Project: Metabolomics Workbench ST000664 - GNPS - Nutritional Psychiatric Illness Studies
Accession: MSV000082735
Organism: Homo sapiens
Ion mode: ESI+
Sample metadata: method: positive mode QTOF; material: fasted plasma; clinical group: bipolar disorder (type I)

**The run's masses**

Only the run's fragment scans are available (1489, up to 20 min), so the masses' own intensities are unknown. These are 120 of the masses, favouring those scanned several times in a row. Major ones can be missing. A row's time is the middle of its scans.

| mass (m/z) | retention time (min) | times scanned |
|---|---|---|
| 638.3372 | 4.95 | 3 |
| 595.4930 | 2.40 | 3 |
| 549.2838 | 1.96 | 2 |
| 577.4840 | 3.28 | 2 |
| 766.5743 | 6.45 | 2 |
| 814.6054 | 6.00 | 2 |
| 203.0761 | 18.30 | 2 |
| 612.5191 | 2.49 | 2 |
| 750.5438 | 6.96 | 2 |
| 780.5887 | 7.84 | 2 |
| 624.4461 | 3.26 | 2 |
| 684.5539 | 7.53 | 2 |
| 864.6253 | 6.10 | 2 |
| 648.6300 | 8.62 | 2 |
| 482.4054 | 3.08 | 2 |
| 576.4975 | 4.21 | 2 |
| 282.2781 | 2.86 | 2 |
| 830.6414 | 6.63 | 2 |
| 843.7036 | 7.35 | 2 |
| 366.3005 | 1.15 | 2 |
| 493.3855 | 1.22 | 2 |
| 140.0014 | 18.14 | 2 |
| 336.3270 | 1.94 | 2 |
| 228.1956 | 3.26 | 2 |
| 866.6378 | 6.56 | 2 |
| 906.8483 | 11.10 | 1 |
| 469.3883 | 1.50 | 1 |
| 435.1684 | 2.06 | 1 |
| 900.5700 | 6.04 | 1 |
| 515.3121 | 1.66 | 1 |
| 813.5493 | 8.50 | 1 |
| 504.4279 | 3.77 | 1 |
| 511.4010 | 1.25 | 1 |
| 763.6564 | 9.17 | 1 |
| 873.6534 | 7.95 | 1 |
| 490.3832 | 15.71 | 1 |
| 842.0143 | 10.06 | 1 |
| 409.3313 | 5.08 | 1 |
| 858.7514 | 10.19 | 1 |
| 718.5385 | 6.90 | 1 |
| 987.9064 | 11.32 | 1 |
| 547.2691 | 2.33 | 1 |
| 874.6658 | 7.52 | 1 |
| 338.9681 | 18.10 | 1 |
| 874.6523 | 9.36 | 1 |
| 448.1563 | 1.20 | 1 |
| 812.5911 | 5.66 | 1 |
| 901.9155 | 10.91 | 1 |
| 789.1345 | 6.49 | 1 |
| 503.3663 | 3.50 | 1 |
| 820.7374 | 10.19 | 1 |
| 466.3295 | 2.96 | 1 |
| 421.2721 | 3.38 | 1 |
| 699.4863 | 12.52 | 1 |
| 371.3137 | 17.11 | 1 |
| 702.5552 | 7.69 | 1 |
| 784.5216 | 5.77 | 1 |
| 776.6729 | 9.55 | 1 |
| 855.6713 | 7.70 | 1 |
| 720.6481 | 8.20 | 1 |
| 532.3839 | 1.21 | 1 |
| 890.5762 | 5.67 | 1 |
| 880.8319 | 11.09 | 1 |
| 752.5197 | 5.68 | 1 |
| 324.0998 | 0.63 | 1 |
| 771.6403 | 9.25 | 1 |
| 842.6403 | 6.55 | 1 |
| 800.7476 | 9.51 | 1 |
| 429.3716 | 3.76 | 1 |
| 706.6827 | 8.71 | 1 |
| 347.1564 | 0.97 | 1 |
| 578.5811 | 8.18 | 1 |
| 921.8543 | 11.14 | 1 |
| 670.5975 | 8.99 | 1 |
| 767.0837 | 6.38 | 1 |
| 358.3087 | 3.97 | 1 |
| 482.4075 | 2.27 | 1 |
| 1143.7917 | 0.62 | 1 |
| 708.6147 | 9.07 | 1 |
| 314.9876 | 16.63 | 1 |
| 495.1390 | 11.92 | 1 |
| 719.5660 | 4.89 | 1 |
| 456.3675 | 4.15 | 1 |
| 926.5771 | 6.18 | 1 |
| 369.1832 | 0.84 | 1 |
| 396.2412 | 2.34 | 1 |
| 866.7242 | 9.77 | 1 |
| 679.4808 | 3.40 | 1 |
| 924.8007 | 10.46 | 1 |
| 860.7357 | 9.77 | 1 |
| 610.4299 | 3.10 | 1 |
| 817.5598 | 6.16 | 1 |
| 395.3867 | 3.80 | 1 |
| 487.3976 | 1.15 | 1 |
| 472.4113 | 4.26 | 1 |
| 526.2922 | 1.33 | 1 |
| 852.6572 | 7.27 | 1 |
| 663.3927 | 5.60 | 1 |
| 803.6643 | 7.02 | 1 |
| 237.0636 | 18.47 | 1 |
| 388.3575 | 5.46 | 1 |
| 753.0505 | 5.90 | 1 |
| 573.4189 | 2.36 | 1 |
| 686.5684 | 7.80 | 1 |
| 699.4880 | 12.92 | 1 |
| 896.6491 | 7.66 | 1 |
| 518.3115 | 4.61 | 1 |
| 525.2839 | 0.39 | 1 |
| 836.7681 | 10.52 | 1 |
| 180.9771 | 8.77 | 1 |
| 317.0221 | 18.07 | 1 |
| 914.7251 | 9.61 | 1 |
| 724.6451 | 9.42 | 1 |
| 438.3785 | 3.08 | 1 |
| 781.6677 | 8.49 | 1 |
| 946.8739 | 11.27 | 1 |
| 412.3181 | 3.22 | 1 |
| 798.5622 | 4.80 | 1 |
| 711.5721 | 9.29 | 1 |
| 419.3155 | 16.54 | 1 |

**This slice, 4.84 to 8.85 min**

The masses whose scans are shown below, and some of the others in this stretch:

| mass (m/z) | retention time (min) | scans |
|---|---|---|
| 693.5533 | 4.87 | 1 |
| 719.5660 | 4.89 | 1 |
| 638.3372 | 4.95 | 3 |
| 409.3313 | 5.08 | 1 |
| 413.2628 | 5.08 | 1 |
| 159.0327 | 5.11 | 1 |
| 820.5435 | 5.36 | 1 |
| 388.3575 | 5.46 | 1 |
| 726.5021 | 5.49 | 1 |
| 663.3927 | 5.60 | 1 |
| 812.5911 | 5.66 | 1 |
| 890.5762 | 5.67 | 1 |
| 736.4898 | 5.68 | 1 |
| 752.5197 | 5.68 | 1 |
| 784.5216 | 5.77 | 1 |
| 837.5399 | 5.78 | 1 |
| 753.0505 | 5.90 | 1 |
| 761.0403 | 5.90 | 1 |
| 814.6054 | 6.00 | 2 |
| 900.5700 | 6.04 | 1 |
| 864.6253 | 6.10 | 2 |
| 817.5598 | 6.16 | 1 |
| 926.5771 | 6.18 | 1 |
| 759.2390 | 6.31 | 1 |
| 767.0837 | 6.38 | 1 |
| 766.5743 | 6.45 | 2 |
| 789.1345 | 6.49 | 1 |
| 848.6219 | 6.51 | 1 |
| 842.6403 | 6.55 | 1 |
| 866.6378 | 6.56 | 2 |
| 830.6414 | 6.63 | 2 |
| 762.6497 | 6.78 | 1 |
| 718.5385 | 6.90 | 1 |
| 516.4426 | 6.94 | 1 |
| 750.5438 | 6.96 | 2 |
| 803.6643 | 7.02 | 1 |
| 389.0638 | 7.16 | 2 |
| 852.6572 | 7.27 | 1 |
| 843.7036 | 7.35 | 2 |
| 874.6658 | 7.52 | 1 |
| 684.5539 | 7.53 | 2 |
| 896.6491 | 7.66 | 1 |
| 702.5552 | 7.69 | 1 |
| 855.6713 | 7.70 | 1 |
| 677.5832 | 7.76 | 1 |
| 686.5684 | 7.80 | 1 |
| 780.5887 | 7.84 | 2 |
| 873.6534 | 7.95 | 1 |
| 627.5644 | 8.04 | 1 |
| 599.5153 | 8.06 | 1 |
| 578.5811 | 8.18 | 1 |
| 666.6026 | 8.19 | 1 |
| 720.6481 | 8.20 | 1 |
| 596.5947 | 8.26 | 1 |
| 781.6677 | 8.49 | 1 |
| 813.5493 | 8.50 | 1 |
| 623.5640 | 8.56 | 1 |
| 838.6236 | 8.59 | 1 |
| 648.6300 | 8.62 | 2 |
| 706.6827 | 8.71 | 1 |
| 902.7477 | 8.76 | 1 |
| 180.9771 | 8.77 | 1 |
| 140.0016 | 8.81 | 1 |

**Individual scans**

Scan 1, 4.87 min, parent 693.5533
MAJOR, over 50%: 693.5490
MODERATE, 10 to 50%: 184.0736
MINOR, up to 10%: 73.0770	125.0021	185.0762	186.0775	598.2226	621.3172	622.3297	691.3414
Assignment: Candidate ion formulas, none certain: C37H78N2O7P+ 0.15. Low-mass fragments fit 73.0770 C3H9N2+.

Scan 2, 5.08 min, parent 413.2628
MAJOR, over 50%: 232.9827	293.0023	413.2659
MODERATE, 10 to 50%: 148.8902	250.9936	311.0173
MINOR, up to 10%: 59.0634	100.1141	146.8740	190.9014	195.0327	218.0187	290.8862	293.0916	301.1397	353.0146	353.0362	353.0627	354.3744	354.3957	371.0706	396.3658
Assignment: Tentative composition C24H38NaO4+. Some main peaks are unassigned, so the spectrum may be mixed.

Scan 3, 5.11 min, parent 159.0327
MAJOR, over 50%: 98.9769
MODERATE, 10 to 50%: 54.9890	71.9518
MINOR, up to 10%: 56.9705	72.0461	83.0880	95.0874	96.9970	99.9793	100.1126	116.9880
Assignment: Likely inorganic or metal-containing ion. (p = 0.80)

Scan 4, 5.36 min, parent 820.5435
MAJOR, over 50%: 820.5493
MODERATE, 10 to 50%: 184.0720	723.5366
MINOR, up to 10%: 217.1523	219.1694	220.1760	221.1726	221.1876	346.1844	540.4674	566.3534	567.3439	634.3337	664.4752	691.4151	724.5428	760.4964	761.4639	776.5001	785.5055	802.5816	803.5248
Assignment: Neutral losses: H2O + NH3 to 785.5055.

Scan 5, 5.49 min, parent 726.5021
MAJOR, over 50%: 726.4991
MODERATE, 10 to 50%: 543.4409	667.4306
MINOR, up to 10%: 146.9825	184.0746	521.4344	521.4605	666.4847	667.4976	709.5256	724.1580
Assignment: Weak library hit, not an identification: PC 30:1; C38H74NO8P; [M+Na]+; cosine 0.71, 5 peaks. Candidate ion formulas, none certain: C38H74NNaO8P+ 0.41. Neutral losses: C3H9N to 667.4306.

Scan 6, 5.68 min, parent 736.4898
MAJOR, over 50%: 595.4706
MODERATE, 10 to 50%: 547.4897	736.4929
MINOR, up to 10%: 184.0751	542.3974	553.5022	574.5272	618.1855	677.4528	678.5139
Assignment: Tentative composition C41H71NO8P+.

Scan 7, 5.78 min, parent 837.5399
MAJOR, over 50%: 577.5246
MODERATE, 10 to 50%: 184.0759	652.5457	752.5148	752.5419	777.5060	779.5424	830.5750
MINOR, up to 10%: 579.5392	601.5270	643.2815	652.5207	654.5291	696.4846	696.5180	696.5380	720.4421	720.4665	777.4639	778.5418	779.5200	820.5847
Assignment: Tentative composition C50H78O8P+. This ion alone may not settle the call.

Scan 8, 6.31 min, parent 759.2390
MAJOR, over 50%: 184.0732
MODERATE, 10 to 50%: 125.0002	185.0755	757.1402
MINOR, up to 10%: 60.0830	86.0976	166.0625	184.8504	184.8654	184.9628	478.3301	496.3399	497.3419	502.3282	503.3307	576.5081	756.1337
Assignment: No confident match or formula.

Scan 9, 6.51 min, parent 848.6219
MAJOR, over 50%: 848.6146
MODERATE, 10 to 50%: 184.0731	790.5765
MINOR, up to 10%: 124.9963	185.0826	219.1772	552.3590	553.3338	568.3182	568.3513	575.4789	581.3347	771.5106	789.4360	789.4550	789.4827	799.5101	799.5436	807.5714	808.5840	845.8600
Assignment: Tentative composition C49H87NO8P+.
Peak assignments: 848.6146 C49H87NO8P+ (precursor); 790.5765 C46H81NO7P+ loss of C3H6O; 184.0731 C5H15NO4P+

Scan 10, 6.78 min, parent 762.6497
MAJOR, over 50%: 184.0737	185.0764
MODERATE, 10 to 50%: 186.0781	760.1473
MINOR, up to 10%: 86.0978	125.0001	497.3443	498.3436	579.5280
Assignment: Tentative composition C42H89N3O6P+. This ion alone may not settle the call. (p = 0.55).
Peak assignments: 184.0737 C5H15NO4P+; 125.0001 C2H6O4P+

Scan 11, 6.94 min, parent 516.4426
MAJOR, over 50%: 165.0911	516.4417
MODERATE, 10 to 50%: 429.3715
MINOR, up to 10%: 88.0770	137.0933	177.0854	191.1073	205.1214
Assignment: Tentative composition C33H58NO3+. (p = 0.71).
Peak assignments: 516.4417 C33H58NO3+ (precursor); 429.3715 C29H49O2+ loss of C4H9NO; 165.0911 C10H13O2+

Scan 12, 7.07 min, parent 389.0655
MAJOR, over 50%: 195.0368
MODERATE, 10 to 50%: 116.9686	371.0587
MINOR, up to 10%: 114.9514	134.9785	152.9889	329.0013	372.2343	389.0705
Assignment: Possibly a dimer of the ion at 195.0368. Candidate ion formulas, none certain: C18H12F3N4OS+ 0.58. If right, neutral C18H11F3N4OS, [M+H]+.

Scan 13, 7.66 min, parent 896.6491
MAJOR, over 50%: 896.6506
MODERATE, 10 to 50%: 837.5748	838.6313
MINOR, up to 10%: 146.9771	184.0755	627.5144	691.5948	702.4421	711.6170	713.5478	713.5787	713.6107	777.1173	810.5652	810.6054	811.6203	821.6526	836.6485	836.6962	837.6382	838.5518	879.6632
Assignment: The ion is C52H92NNaO7P+.

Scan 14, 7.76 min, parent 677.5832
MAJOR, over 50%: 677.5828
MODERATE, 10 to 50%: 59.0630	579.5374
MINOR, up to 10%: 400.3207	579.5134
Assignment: Tentative composition C41H77N2O5+. This ion alone may not settle the call.

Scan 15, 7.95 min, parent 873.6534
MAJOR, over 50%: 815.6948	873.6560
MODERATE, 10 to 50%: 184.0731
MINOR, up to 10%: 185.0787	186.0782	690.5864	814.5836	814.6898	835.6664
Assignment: Tentative composition C50H92NNaO7P+. What was isolated is the M+1 isotope of that ion.

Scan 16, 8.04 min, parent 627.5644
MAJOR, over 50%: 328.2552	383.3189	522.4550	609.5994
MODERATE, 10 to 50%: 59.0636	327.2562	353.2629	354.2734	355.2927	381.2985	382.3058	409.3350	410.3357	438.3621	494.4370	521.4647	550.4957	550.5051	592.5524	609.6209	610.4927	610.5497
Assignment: Tentative composition C37H75N2O5+. This ion alone may not settle the call.

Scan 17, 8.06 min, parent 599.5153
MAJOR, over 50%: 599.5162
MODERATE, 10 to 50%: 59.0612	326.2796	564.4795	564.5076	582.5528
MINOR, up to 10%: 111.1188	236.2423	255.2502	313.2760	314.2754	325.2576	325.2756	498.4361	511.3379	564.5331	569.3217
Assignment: Neutral losses: H2O + NH3 to 564.4795. Low-mass fragments fit 59.0612 C2H7N2+.

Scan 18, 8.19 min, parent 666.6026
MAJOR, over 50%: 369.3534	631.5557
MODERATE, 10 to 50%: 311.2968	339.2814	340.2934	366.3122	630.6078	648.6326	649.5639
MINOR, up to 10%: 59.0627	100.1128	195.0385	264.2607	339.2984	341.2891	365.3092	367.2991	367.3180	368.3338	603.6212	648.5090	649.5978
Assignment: Tentative composition C41H80NO5+.

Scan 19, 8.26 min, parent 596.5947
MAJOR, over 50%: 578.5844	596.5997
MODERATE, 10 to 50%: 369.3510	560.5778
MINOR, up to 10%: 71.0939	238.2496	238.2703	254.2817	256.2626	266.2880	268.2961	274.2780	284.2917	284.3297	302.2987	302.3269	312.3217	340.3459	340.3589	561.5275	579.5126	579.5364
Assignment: Probably Cer 38:0;O2, C38H77NO3, as [M+H]+. (p = 0.71).
Peak assignments: 596.5997 C38H78NO3+ (precursor); 578.5844 C38H76NO2+ loss of H2O; 560.5778 C38H74NO+ loss of 2 H2O; 340.3589 C22H46NO+; 256.2626 C16H34NO+

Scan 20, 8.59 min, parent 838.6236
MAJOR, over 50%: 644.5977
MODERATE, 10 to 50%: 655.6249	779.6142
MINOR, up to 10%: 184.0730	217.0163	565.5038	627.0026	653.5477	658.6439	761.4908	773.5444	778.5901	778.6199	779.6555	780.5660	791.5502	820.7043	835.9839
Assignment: Tentatively the lipid PC 38:1 (C46H90NO8P, [M+Na]+). This ion alone may not settle the call. (p = 0.59)

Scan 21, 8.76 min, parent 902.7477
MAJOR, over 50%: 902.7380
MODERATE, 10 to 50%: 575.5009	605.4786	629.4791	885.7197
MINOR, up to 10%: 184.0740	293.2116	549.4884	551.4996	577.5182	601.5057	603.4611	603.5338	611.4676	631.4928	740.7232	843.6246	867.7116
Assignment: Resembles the [M+NH4]+ spectrum of TG 52:5 (m/z 870.7545); the precursor differs by +O2. So [M+NH4]+ of C55H96O8. Most simply two more oxygens, position undetermined. Treat the relationship as a lead only.
Peak assignments: 902.7380 C55H100NO8+ (precursor); 885.7197 C55H97O8+ loss of NH3; 867.7116 C55H95O7+ loss of H2O + NH3; 631.4928 C39H67O6+; 629.4791 C39H65O6+; 605.4786 C37H65O6+; 603.5338 C39H71O4+; 603.4611 C37H63O6+; 577.5182 C37H69O4+; 575.5009 C37H67O4+; 293.2116 C18H29O3+

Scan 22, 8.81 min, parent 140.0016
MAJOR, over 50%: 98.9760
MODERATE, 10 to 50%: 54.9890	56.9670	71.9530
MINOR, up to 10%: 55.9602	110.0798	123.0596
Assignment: Likely inorganic or metal-containing ion. (p = 0.80)

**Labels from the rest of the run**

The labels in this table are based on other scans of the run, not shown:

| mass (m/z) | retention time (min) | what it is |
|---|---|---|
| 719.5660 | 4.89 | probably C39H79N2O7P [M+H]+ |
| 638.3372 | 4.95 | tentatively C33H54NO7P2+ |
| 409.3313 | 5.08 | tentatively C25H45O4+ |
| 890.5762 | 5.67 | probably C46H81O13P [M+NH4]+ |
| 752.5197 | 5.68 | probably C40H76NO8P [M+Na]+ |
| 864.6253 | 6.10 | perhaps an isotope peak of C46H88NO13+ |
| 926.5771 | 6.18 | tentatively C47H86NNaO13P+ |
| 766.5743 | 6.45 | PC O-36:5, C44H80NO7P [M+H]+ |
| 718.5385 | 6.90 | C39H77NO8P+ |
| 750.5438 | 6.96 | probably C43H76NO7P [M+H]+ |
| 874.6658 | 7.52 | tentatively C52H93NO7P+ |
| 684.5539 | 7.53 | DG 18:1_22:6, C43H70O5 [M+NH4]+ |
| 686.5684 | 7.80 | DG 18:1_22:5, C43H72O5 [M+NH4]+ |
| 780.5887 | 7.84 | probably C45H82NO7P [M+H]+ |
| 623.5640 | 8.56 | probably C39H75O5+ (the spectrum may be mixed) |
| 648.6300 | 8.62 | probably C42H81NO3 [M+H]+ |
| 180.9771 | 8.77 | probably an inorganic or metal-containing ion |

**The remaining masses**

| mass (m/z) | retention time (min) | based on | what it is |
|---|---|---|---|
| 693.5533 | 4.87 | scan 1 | not assigned |
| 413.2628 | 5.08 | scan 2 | tentatively C24H38NaO4+ (the spectrum may be mixed) |
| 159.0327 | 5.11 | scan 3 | probably an inorganic or metal-containing ion |
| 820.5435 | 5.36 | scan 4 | not assigned |
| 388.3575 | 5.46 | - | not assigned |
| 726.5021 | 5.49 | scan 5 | not assigned |
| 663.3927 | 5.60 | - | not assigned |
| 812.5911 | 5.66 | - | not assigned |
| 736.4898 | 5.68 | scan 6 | tentatively C41H71NO8P+ |
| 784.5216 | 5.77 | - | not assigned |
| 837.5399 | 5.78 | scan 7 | tentatively C50H78O8P+ |
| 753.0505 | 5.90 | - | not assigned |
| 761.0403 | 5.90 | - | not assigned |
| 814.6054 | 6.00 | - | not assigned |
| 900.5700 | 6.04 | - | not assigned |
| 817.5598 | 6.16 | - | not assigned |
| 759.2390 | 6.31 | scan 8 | not assigned |
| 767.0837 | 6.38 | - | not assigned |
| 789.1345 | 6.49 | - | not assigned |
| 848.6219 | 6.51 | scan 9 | tentatively C49H87NO8P+ |
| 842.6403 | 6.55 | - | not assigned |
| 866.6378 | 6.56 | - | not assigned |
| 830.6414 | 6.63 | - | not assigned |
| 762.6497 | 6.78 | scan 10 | tentatively C42H89N3O6P+ |
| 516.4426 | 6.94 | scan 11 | tentatively C33H58NO3+ |
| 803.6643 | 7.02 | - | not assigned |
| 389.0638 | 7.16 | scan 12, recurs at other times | not assigned (perhaps background, or a peak's tail) |
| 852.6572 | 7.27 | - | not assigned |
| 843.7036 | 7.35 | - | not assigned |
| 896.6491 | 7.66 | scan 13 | probably C52H92NNaO7P+ |
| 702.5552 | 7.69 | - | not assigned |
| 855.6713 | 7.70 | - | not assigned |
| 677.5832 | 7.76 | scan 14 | tentatively C41H77N2O5+ |
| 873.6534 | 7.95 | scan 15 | perhaps an isotope peak of C50H92NNaO7P+ |
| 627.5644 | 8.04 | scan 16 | tentatively C37H75N2O5+ |
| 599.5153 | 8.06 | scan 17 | not assigned |
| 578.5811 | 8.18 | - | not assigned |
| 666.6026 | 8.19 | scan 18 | tentatively C41H80NO5+ |
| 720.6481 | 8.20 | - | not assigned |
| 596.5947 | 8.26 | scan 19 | likely Cer 38:0;O2, C38H77NO3 [M+H]+ |
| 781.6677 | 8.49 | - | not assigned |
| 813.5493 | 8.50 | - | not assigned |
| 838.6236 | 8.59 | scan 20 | tentatively PC 38:1, C46H90NO8P [M+Na]+ |
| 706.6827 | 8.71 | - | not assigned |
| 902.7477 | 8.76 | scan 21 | probably C55H96O8 [M+NH4]+ |
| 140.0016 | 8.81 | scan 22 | probably an inorganic or metal-containing ion |